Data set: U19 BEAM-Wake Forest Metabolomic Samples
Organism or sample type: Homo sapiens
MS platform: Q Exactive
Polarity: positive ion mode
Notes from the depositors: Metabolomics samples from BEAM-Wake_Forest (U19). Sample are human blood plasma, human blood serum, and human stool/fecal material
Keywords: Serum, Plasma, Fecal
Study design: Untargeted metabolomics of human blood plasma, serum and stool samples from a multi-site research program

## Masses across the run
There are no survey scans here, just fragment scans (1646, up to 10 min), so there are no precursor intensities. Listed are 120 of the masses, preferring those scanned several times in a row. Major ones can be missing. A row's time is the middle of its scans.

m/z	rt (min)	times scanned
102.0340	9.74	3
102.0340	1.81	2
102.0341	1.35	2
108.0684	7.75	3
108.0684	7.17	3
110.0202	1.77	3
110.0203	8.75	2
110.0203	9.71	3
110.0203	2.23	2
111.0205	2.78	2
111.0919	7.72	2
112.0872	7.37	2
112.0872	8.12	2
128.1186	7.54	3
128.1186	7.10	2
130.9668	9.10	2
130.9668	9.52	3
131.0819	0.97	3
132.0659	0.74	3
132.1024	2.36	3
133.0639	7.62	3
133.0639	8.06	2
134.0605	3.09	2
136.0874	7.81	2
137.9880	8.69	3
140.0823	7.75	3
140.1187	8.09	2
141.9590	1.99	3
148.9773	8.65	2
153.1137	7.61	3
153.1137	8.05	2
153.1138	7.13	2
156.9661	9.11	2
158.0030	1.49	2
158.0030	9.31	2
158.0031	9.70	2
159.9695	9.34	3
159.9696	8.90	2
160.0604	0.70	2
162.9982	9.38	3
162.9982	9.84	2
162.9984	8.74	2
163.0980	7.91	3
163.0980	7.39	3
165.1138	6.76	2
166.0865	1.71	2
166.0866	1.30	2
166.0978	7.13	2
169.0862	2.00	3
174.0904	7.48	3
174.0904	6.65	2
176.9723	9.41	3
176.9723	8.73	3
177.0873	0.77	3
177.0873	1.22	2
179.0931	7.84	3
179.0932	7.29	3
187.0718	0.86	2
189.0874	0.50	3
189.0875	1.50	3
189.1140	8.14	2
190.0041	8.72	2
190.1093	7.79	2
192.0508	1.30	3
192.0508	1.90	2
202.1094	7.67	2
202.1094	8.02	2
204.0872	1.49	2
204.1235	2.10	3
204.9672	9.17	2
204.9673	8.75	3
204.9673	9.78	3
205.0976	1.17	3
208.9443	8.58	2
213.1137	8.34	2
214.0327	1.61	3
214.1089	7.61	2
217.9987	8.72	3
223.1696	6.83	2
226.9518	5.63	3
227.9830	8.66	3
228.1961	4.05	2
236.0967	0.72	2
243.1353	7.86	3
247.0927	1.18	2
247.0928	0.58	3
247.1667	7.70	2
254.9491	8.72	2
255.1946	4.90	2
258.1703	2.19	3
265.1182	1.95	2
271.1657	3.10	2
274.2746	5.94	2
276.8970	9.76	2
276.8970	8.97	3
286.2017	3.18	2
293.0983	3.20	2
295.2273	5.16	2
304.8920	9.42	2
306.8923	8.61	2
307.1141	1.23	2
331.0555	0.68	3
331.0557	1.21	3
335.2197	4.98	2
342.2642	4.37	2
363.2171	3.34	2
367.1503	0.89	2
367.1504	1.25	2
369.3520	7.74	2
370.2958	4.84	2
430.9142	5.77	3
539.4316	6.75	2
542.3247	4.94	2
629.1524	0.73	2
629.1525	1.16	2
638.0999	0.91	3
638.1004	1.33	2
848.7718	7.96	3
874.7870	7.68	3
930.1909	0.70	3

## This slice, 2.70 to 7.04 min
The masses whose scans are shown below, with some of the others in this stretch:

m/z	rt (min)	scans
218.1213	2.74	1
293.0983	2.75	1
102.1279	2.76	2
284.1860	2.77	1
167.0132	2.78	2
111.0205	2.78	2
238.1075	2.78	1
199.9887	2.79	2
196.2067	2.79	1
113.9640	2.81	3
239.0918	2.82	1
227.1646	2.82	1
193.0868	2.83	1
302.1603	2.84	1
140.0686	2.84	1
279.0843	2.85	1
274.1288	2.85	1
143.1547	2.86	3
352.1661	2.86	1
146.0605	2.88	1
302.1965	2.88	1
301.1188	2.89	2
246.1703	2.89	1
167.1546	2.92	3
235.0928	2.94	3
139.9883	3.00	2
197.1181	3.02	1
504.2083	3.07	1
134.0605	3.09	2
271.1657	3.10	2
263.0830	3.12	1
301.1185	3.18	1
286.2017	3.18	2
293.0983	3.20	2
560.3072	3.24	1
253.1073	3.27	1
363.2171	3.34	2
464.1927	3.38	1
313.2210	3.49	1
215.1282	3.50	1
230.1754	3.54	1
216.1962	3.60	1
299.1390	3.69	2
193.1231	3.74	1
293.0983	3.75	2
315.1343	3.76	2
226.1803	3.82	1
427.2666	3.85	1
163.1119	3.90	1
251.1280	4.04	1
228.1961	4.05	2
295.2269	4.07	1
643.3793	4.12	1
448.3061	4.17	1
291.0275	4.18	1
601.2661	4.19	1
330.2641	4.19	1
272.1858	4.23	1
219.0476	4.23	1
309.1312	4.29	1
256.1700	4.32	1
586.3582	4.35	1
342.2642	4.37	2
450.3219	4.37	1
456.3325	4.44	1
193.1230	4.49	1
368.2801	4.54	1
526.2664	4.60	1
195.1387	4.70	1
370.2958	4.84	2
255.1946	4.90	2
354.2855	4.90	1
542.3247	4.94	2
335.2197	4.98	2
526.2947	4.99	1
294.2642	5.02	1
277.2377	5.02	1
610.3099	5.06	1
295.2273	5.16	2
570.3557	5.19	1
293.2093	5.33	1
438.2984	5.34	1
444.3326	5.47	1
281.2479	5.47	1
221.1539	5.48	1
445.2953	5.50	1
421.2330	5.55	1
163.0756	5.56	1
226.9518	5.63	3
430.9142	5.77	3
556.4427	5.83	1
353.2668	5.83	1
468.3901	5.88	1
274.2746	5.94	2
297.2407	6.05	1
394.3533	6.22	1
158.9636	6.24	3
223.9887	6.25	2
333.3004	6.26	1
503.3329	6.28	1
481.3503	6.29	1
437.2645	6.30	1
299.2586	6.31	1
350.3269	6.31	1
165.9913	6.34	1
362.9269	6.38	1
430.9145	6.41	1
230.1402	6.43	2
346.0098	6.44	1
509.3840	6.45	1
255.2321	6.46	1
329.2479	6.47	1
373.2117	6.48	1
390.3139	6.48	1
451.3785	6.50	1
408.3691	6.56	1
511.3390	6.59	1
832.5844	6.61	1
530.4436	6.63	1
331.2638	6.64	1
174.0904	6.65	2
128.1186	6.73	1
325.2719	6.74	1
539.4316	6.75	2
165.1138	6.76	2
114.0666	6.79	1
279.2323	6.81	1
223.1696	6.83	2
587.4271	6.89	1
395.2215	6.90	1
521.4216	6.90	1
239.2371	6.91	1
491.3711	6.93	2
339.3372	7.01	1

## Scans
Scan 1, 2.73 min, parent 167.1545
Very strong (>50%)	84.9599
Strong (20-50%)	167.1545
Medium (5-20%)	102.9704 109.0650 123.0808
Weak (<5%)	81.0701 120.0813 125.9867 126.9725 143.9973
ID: Ion formula probably C10H19N2+. This spectrum alone may not be enough to confirm it. Some main peaks are unassigned, so the spectrum may be mixed.

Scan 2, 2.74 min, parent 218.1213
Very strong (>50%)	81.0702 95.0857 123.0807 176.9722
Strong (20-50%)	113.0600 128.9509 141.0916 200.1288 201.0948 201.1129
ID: Ion formula probably C10H20NO2S+. This spectrum alone may not be enough to confirm it.
Peak formulas, by exact mass: 201.0948 = C10H17O2S+; 141.0916 = C8H13O2+; 123.0807 = C8H11O+; 113.0600 = C6H9O2+; 95.0857 = C7H11+; 81.0702 = C6H9+

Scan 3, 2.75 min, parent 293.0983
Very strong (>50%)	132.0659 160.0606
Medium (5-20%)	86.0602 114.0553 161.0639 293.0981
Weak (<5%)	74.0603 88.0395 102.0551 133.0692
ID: [M+H]+ of EDTA (C10H16N2O8); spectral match. O=C(O)CN(CCN(CC(=O)O)CC(=O)O)CC(=O)O. Belongs to Organic acids and derivatives / Carboxylic acids and derivatives.
Peak formulas, by exact mass: 293.0981 = C10H17N2O8+ precursor; 160.0606 = C6H10NO4+ from *CCN(CC(=O)O)CC(=O)O; 132.0659 = C5H10NO3+; 114.0553 = C5H8NO2+; 102.0551 = C4H8NO2+; 88.0395 = C3H6NO2+; 86.0602 = C4H8NO+; 74.0603 = C3H8NO+

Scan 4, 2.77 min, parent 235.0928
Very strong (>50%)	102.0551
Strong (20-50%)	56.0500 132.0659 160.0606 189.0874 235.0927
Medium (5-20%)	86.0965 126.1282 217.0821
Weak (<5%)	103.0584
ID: [M+H]+ of C8H14N2O6, probably Ethylenediaminetriacetic acid, O=C(O)CNCCN(CC(=O)O)CC(=O)O. Class: Carboxylic acids and derivatives.
Structure candidates for C8H14N2O6 [M+H]+, most likely first: Ethylenediaminetriacetic acid, O=C(O)CNCCN(CC(=O)O)CC(=O)O: 0.71; none of these: 0.29
Peak formulas, by exact mass: 235.0927 = C8H15N2O6+ precursor; 217.0821 = C8H13N2O5+; 189.0874 = C7H13N2O4+; 160.0606 = C6H10NO4+ from *CCN(CC(=O)O)CC(=O)O; 132.0659 = C5H10NO3+; 102.0551 = C4H8NO2+ from *CCNCC(=O)O; 86.0965 = C5H12N+; 56.0500 = C3H6N+

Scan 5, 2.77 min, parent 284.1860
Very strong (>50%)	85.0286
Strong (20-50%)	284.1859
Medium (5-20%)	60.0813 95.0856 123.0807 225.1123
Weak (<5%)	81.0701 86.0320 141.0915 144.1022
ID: CAR 8:2, C15H25NO4, [M+H]+; acylcarnitine by its class-specific fragments. The chain is known only by its carbons and double bonds.
Peak formulas, by exact mass: 284.1859 = C15H26NO4+ precursor; 225.1123 = C12H17O4+; 123.0807 = C8H11O+; 95.0856 = C7H11+; 85.0286 = C4H5O2+; 60.0813 = C3H10N+

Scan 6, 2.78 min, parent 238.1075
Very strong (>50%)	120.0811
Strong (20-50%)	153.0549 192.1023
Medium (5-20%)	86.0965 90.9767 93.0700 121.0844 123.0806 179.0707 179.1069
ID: Ion formula C12H16NO4+; adduct and structure open. Class: Carboxylic acids and derivatives.
Peak formulas, by exact mass: 192.1023 = C11H14NO2+; 179.1069 = C11H15O2+; 179.0707 = C10H11O3+; 153.0549 = C8H9O3+; 123.0806 = C8H11O+; 120.0811 = C8H10N+; 93.0700 = C7H9+; 86.0965 = C5H12N+

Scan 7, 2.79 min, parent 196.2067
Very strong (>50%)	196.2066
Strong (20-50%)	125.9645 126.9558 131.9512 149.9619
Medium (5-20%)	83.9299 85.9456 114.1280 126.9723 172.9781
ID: Ion formula probably C13H26N+. This scan alone may not settle the call. Some main peaks are unassigned, so the spectrum may be mixed.

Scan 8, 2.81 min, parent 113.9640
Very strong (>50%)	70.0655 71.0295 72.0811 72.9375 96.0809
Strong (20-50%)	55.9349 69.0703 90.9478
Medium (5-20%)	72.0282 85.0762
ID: Reads as iron adduct ion (FeC2H4NO+). This scan alone may not settle the call.

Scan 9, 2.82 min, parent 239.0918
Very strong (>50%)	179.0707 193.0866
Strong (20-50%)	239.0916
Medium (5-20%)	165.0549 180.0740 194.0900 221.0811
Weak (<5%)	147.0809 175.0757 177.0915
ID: Ion formula C12H15O5+; adduct and structure open.
Peak formulas, by exact mass: 239.0916 = C12H15O5+ precursor; 221.0811 = C12H13O4+; 193.0866 = C11H13O3+; 179.0707 = C10H11O3+; 165.0549 = C9H9O3+

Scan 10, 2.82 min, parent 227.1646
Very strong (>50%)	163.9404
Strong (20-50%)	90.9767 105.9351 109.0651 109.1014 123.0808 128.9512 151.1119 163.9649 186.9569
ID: Ion formula probably C13H23O3+. Some main peaks are unassigned, so the spectrum may be mixed.

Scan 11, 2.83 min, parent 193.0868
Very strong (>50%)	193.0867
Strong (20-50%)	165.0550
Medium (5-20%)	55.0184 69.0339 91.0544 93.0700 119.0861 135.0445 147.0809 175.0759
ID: Ion formula C11H13O3+; adduct and structure open. May be an in-source fragment.
Peak formulas, by exact mass: 193.0867 = C11H13O3+ precursor; 175.0759 = C11H11O2+; 165.0550 = C9H9O3+; 147.0809 = C10H11O+; 135.0445 = C8H7O2+; 119.0861 = C9H11+; 93.0700 = C7H9+; 91.0544 = C7H7+; 69.0339 = C4H5O+; 55.0184 = C3H3O+

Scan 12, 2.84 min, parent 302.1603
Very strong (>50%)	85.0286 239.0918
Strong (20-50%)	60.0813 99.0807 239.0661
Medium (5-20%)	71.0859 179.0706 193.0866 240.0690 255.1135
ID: Fragments are those of a acylcarnitine. Mass fits CAR 7:2;O2, C14H23NO6, as [M+H]+.
Peak formulas, by exact mass: 239.0918 = C12H15O5+; 193.0866 = C11H13O3+; 99.0807 = C6H11O+; 85.0286 = C4H5O2+; 71.0859 = C5H11+; 60.0813 = C3H10N+

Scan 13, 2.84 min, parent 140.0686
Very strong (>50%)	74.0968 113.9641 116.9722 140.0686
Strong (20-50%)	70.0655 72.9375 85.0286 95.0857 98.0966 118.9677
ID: Small ions: 70.0655 C4H8N+. Commonly read as 70.0655 (proline immonium), though other structures fit.

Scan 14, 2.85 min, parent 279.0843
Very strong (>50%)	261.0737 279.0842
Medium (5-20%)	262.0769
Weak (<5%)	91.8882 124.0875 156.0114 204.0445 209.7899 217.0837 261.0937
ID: Ion formula probably C12H16NaO6+.
Peak formulas, by exact mass: 279.0842 = C12H16NaO6+ precursor; 261.0737 = C12H14NaO5+

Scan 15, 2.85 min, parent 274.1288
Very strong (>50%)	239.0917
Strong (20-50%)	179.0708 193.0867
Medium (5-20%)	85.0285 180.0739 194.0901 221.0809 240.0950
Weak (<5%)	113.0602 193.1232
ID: Ion C12H20NO6+, likely [M+NH4]+ of C12H16O6; structure open.
Structure candidates for C12H16O6 [M+NH4]+, most likely first: CCC(O)c1oc(CCC(=O)O)c(C(=O)O)c1C: 0.08; Paralactonic acid D, CC1C=C(CCC(=O)O)C(=O)OC1CCC(=O)O: 0.03; none of these: 0.89
Peak formulas, by exact mass: 239.0917 = C12H15O5+; 221.0809 = C12H13O4+; 193.0867 = C11H13O3+; 179.0708 = C10H11O3+; 113.0602 = C6H9O2+; 85.0285 = C4H5O2+

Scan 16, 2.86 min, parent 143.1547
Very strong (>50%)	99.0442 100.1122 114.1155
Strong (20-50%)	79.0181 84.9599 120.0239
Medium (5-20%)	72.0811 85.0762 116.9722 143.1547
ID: Ion C8H19N2+, likely [M+H]+ of C8H18N2; structure open.
Peak formulas, by exact mass: 143.1547 = C8H19N2+ precursor; 100.1122 = C6H14N+; 85.0762 = C4H9N2+; 72.0811 = C4H10N+

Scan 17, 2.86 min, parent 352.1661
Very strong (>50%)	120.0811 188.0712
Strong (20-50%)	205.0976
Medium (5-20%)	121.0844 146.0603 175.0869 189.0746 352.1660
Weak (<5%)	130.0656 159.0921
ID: H-phe-trp-oh, C20H21N3O3, [M+H]+, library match (level 2). SMILES N(C(=O)C(N)Cc1ccccc1)C(Cc1c[nH]c2ccccc12)C(=O)O. (Organic acids and derivatives / Carboxylic acids and derivatives).
Peak formulas, by exact mass: 352.1660 = C20H22N3O3+ precursor; 205.0976 = C11H13N2O2+ from *NC(Cc1c[nH]c2ccccc12)C(=O)O; 188.0712 = C11H10NO2+ from *C(Cc1c[nH]c2ccccc12)C(=O)O; 175.0869 = C10H11N2O+; 159.0921 = C10H11N2+ tryptophan immonium; 146.0603 = C9H8NO+; 130.0656 = C9H8N+ indolylmethyl (quinolinium); 120.0811 = C8H10N+ phenylalanine immonium

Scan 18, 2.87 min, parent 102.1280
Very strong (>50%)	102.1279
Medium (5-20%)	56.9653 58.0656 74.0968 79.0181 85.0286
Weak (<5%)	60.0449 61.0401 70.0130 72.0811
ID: Ion C6H16N+, likely [M+H]+ of C6H15N; structure open.

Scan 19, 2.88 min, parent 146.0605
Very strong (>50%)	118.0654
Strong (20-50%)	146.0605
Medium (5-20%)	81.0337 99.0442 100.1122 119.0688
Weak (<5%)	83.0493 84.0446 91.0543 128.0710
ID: Ion formula C9H8NO+; adduct and structure open.
Peak formulas, by exact mass: 146.0605 = C9H8NO+ precursor; 118.0654 = C8H8N+; 91.0543 = C7H7+; 81.0337 = C5H5O+

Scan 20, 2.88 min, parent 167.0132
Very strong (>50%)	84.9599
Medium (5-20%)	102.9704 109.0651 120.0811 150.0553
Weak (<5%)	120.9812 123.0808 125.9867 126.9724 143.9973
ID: Reads as calcium adduct ion (CaC5H7N2O2+).

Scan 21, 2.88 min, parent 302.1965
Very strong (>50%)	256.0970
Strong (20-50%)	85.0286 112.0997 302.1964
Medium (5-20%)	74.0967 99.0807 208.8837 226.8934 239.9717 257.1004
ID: Ion formula C15H28NO5+; adduct and structure open. This scan alone may not settle the call. Some main peaks are unassigned, so the spectrum may be mixed.

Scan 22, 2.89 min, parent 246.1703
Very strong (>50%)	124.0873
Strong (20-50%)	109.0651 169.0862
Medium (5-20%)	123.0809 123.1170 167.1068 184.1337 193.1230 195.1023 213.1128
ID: Ion C12H24NO4+, likely [M+NH4]+ of C12H20O4; structure open.

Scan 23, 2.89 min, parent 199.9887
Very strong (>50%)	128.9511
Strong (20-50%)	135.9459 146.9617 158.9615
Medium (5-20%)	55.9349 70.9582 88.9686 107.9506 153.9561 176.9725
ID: Likely inorganic or metal-containing ion.

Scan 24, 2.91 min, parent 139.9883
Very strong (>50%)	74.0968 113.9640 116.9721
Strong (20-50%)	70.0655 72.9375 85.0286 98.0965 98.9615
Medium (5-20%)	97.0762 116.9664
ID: Likely inorganic or metal-containing ion.

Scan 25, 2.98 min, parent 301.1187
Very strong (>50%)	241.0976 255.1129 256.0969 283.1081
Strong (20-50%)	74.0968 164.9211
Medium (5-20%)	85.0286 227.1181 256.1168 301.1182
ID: Ion C16H17N2O4+, likely [M+H]+ of C16H16N2O4; structure open.
Structure candidates for C16H16N2O4 [M+H]+, most likely first: CCc1cc(=O)n(C)c2c1C(=O)C1=C(NC(O)C=C1C)C2=O: 0.06; CCN1C2=C(C(=O)c3c(C)cc(=O)[nH]c3C2=O)C(C)=CC1O: 0.04; none of these: 0.90
Peak formulas, by exact mass: 301.1182 = C16H17N2O4+ precursor; 283.1081 = C16H15N2O3+; 256.0969 = C15H14NO3+; 255.1129 = C15H15N2O2+; 241.0976 = C14H13N2O2+; 227.1181 = C14H15N2O+; 85.0286 = C4H5O2+

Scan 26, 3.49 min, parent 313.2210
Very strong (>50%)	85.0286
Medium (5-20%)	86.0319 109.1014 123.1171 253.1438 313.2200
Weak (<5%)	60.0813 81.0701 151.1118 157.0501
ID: Ion formula probably C17H30NO4+. What was isolated is the M+1 isotope of that ion.

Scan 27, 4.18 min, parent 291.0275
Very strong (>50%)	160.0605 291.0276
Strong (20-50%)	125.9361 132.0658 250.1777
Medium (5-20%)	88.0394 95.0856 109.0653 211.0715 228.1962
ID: Mass differences fit SO3 to 211.0715. Small ions: 160.0605 C6H10NO4+, 132.0658 C5H10NO3+, 109.0653 C7H9O+, 95.0856 C7H11+, 88.0394 C3H6NO2+.

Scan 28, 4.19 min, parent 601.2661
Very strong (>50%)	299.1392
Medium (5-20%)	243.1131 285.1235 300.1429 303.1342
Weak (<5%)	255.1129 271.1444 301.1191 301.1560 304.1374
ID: Ion formula C33H37N4O7+; adduct and structure open. Class: Tetrapyrroles and derivatives.
Peak formulas, by exact mass: 303.1342 = C16H19N2O4+; 299.1392 = C17H19N2O3+; 285.1235 = C16H17N2O3+; 243.1131 = C14H15N2O2+

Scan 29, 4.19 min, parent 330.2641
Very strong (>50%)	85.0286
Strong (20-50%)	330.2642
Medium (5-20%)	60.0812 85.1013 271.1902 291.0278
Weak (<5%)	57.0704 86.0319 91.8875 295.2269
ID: Lipid: CAR 11:0 (C18H35NO4, [M+H]+).
Peak formulas, by exact mass: 330.2642 = C18H36NO4+ precursor; 271.1902 = C15H27O4+; 85.1013 = C6H13+; 85.0286 = C4H5O2+; 60.0812 = C3H10N+

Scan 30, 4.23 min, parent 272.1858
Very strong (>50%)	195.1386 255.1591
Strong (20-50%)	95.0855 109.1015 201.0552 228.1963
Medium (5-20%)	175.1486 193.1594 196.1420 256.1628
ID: Ion formula C14H26NO4+; adduct and structure open.
Peak formulas, by exact mass: 255.1591 = C14H23O4+; 228.1963 = C13H26NO2+; 195.1386 = C12H19O2+; 193.1594 = C13H21O+; 175.1486 = C13H19+; 109.1015 = C8H13+; 95.0855 = C7H11+

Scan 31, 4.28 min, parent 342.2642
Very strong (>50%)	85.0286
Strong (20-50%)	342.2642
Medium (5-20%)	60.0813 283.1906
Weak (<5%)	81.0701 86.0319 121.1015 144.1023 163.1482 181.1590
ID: Lipid: CAR 12:1 (C19H35NO4, [M+H]+).
Peak formulas, by exact mass: 342.2642 = C19H36NO4+ precursor; 283.1906 = C16H27O4+; 163.1482 = C12H19+; 85.0286 = C4H5O2+; 60.0813 = C3H10N+

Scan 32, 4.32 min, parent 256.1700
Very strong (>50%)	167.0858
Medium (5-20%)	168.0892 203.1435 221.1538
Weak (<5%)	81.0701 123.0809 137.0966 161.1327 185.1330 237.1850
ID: Ion formula C17H22NO+; adduct and structure open. Class: Benzene and substituted derivatives.
Peak formulas, by exact mass: 203.1435 = C14H19O+; 185.1330 = C14H17+; 167.0858 = C13H11+; 161.1327 = C12H17+; 137.0966 = C9H13O+; 123.0809 = C8H11O+; 81.0701 = C6H9+

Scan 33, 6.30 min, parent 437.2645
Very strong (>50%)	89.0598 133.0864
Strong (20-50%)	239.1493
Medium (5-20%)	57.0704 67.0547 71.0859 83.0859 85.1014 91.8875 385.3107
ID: Ranked ion formulas (unconfirmed): C23H37N2O6+, score 0.16. Small ions: 133.0864 C6H13O3+, 89.0598 C4H9O2+, 85.1014 C6H13+, 83.0859 C6H11+, 71.0859 C5H11+, 67.0547 C5H7+, 57.0704 C4H9+. Commonly read as 133.0864 (polyethylene glycol unit), 89.0598 (polyethylene glycol unit), though other structures fit.

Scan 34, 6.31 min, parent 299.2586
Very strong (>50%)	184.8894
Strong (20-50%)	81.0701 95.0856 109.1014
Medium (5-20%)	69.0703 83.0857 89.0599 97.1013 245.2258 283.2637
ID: Ion formula C18H35O3+; adduct and structure open.
Peak formulas, by exact mass: 109.1014 = C8H13+; 97.1013 = C7H13+; 95.0856 = C7H11+; 83.0857 = C6H11+; 81.0701 = C6H9+; 69.0703 = C5H9+

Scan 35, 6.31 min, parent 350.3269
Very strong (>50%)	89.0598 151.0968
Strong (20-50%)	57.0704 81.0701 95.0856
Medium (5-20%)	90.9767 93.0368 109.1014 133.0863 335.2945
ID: [M+NH4]+ of C19H40O4; a weak lead is 2-[2-(2-tridecoxyethoxy)ethoxy]ethanol, CCCCCCCCCCCCCOCCOCCOCCO or something close to it.
Structure candidates for C19H40O4 [M+NH4]+, most likely first: 2-[2-(2-tridecoxyethoxy)ethoxy]ethanol, CCCCCCCCCCCCCOCCOCCOCCO: 0.38; 2-[2-(2-tridecan-2-yloxyethoxy)ethoxy]ethanol, CCCCCCCCCCCC(C)OCCOCCOCCO: 0.05; 2-[2-[2-(11-methyldodecoxy)ethoxy]ethoxy]ethanol, CC(C)CCCCCCCCCCOCCOCCOCCO: 0.04; none of these: 0.53
Peak formulas, by exact mass: 151.0968 = C6H15O4+; 109.1014 = C8H13+; 95.0856 = C7H11+; 81.0701 = C6H9+; 57.0704 = C4H9+

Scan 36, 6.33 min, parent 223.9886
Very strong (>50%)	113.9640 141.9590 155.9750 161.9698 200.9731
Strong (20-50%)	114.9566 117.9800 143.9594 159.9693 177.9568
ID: Likely inorganic or metal-containing ion.

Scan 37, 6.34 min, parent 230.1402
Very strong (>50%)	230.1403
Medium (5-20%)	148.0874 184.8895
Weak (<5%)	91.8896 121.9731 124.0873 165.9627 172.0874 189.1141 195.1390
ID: Ion formula probably C12H16N5+. This scan alone may not settle the call.

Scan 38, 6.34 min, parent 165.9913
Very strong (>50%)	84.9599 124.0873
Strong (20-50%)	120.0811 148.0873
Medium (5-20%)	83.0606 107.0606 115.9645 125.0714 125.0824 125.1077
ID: Unknown.

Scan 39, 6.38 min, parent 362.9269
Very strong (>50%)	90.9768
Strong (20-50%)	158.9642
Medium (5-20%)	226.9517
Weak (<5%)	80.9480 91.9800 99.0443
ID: Likely salt cluster ion.

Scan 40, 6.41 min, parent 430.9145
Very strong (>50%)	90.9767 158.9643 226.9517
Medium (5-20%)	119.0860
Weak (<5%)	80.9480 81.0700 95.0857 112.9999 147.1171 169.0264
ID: Likely salt cluster ion.

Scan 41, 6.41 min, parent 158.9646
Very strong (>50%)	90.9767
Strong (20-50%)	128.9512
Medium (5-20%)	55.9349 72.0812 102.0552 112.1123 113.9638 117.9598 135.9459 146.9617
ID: Likely salt cluster ion.

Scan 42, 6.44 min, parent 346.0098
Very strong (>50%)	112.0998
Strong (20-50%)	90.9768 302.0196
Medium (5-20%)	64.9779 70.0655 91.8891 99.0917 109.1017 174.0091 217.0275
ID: Reads as iron adduct ion (FeC10H14N2O8+). This scan alone may not settle the call.

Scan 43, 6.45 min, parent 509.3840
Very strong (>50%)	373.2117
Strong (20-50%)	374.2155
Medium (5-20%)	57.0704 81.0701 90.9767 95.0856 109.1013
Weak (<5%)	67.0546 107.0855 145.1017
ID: Ion formula probably C30H53O6+. This spectrum alone may not be enough to confirm it. Some main peaks are unassigned, so the spectrum may be mixed.

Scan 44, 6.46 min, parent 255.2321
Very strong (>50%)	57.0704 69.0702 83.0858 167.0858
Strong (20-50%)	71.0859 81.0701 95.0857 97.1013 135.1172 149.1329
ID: Ion formula C16H31O2+; adduct and structure open. Class: Fatty Acyls.
Peak formulas, by exact mass: 135.1172 = C10H15+; 97.1013 = C7H13+; 95.0857 = C7H11+; 83.0858 = C6H11+; 81.0701 = C6H9+; 71.0859 = C5H11+; 69.0702 = C5H9+; 57.0704 = C4H9+

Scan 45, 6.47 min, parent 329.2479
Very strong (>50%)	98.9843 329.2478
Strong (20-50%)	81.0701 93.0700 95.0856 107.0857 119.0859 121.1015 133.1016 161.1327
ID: Ion formula C22H33O2+; adduct and structure open. Class: Fatty Acyls.
Peak formulas, by exact mass: 329.2478 = C22H33O2+ precursor; 161.1327 = C12H17+; 133.1016 = C10H13+; 121.1015 = C9H13+; 119.0859 = C9H11+; 107.0857 = C8H11+; 95.0856 = C7H11+; 93.0700 = C7H9+; 81.0701 = C6H9+

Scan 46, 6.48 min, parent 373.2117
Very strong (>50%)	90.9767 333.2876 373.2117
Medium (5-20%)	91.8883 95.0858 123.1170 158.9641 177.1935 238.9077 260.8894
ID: Small ions: 123.1170 C9H15+, 95.0858 C7H11+.

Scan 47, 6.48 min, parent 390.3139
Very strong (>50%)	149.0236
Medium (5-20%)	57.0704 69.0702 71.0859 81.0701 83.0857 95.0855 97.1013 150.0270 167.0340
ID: Small ions: 97.1013 C7H13+, 95.0855 C7H11+, 83.0857 C6H11+, 81.0701 C6H9+, 71.0859 C5H11+, 69.0702 C5H9+, 57.0704 C4H9+.

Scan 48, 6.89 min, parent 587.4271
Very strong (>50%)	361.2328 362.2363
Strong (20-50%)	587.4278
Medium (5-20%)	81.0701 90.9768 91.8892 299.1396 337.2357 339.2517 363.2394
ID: Small ions: 81.0701 C6H9+.

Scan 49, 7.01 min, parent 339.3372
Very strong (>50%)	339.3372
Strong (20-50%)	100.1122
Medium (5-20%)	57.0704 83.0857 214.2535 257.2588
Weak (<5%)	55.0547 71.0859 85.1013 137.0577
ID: Likely 1-cyclohexyl-3-tetradecylurea, CCCCCCCCCCCCCCNC(=O)NC1CCCCC1 or a close isomer (C21H42N2O, [M+H]+). Class: Organic carbonic acids and derivatives.
Peak formulas, by exact mass: 339.3372 = C21H43N2O+ precursor; 257.2588 = C15H33N2O+; 214.2535 = C14H32N+; 100.1122 = C6H14N+; 85.1013 = C6H13+; 83.0857 = C6H11+; 71.0859 = C5H11+; 57.0704 = C4H9+; 55.0547 = C4H7+

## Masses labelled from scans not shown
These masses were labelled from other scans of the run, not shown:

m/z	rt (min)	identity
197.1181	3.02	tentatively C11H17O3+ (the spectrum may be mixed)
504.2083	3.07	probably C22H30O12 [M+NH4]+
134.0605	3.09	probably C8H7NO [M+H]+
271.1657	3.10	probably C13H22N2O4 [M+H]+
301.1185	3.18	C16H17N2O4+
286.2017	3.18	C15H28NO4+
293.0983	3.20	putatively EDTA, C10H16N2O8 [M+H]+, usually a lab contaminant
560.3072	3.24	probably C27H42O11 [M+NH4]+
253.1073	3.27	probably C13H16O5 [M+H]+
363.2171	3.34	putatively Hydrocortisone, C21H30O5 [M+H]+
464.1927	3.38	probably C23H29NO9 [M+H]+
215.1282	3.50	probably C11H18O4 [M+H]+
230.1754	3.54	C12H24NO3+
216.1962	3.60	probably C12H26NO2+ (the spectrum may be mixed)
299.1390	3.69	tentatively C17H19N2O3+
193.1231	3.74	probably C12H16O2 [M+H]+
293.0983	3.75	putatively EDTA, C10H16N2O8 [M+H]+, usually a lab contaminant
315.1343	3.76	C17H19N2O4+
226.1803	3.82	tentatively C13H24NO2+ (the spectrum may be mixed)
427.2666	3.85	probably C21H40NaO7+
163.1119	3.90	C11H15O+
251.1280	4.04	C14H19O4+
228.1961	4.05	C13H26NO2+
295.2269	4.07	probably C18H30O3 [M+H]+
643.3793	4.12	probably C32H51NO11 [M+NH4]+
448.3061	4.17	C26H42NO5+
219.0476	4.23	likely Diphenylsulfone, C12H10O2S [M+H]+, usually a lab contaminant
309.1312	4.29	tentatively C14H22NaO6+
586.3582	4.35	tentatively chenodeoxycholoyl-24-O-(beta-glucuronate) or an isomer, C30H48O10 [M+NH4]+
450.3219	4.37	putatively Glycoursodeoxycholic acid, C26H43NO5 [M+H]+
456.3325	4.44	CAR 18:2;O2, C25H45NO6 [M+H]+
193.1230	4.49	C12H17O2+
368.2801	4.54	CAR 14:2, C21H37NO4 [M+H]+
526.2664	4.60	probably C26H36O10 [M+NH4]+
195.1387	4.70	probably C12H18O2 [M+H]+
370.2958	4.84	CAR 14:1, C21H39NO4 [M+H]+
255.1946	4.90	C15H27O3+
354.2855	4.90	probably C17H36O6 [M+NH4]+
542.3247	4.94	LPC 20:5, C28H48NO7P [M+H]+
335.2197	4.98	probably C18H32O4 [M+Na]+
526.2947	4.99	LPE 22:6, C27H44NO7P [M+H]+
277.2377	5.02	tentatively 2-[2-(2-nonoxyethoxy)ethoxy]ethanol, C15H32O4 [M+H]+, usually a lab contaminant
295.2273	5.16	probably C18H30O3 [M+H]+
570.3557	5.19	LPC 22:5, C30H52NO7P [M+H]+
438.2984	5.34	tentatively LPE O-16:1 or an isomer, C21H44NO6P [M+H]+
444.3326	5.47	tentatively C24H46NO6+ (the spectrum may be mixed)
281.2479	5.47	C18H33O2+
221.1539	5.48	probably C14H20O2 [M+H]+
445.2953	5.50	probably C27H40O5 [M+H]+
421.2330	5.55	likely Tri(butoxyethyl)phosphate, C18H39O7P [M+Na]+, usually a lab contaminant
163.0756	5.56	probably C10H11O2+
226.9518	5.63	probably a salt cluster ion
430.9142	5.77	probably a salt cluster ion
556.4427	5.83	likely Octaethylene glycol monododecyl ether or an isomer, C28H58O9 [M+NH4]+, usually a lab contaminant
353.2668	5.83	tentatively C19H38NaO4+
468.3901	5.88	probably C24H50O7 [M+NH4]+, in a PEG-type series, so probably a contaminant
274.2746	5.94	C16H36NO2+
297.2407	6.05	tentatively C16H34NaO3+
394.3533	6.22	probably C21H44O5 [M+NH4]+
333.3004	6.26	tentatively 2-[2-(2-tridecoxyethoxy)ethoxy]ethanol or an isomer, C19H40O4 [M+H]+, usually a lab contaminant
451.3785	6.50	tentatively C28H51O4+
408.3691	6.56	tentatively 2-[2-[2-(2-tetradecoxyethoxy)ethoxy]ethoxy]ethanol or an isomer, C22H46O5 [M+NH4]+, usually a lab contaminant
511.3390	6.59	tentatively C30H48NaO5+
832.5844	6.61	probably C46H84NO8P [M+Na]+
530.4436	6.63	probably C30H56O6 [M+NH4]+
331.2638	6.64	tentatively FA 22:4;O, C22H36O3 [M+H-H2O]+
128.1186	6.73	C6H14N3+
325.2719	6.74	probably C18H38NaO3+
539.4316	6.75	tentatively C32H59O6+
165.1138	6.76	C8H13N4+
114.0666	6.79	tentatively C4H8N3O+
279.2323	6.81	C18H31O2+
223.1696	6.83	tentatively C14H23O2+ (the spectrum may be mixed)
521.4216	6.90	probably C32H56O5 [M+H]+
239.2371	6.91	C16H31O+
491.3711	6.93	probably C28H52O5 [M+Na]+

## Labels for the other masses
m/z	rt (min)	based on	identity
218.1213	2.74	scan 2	tentatively C10H20NO2S+
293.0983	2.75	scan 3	putatively EDTA, C10H16N2O8 [M+H]+, usually a lab contaminant
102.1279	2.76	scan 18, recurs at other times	probably C6H15N [M+H]+ (perhaps background, or a peak's tail)
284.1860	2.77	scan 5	CAR 8:2, C15H25NO4 [M+H]+
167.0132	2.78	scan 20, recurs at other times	probably a calcium adduct ion (perhaps background, or a peak's tail)
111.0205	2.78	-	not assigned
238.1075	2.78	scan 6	C12H16NO4+
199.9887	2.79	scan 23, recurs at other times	probably an inorganic or metal-containing ion (perhaps background, or a peak's tail)
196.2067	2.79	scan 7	tentatively C13H26N+ (the spectrum may be mixed)
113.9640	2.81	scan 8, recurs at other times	probably an iron adduct ion (perhaps background, or a peak's tail)
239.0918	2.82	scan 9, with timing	probably [M+H-H2O]+ of the molecule that gives 274.1288 (C12H16O6)
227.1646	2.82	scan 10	tentatively C13H23O3+ (the spectrum may be mixed)
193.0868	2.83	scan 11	C11H13O3+
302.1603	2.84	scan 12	CAR 7:2;O2, C14H23NO6 [M+H]+
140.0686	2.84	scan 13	not assigned
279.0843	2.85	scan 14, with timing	probably [M+Na]+ of the molecule that gives 274.1288 (C12H16O6)
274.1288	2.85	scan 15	probably C12H16O6 [M+NH4]+
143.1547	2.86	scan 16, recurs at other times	probably C8H18N2 [M+H]+ (perhaps background, or a peak's tail)
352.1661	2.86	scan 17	putatively H-phe-trp-oh, C20H21N3O3 [M+H]+
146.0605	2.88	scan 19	C9H8NO+
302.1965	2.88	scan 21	probably C15H28NO5+ (the spectrum may be mixed)
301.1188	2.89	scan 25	probably C16H16N2O4 [M+H]+
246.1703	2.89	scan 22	probably C12H20O4 [M+NH4]+
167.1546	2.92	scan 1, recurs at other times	tentatively C10H19N2+ (the spectrum may be mixed) (perhaps background, or a peak's tail)
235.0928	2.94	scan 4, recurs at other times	likely Ethylenediaminetriacetic acid, C8H14N2O6 [M+H]+ (perhaps background, or a peak's tail)
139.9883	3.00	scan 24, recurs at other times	probably an inorganic or metal-containing ion (perhaps background, or a peak's tail)
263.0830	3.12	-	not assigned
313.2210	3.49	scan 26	perhaps an isotope peak of C17H30NO4+
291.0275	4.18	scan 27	not assigned
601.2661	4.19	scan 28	C33H37N4O7+
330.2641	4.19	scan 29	CAR 11:0, C18H35NO4 [M+H]+
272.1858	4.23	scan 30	C14H26NO4+
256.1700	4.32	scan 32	C17H22NO+
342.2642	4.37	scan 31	CAR 12:1, C19H35NO4 [M+H]+
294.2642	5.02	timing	probably [M+NH4]+ of the molecule that gives 277.2377 (tentatively 2-[2-(2-nonoxyethoxy)ethoxy]ethanol), usually a lab contaminant
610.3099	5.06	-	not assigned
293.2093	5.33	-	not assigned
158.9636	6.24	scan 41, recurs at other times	probably a salt cluster ion (perhaps background, or a peak's tail)
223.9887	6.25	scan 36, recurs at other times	probably an inorganic or metal-containing ion (perhaps background, or a peak's tail)
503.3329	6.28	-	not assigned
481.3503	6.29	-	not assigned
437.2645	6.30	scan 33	not assigned
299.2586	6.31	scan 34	C18H35O3+
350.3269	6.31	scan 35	tentatively 2-[2-(2-tridecoxyethoxy)ethoxy]ethanol or an isomer, C19H40O4 [M+NH4]+, usually a lab contaminant
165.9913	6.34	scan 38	not assigned
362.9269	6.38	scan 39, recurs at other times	probably a salt cluster ion (perhaps background, or a peak's tail)
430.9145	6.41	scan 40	probably a salt cluster ion
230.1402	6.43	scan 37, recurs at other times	tentatively C12H16N5+ (perhaps background, or a peak's tail)
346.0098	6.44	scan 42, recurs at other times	probably an iron adduct ion (perhaps background, or a peak's tail)
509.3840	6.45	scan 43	tentatively C30H53O6+ (the spectrum may be mixed)
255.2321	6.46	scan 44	C16H31O2+
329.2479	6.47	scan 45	C22H33O2+
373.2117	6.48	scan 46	not assigned
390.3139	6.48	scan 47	not assigned
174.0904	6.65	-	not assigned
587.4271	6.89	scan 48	not assigned
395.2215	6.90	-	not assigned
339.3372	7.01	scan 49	likely 1-cyclohexyl-3-tetradecylurea or an isomer, C21H42N2O [M+H]+, usually a lab contaminant

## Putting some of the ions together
- At 2.85 min, 3 masses probably come from one molecule, C12H16O6: 274.1288 [M+NH4]+, 279.0843 [M+Na]+ and 239.0918 [M+H-H2O]+.
- At 5.02 min, 2 masses probably come from one molecule, tentatively 2-[2-(2-nonoxyethoxy)ethoxy]ethanol (C15H32O4), usually a lab contaminant: 277.2377 [M+H]+ and 294.2642 [M+NH4]+.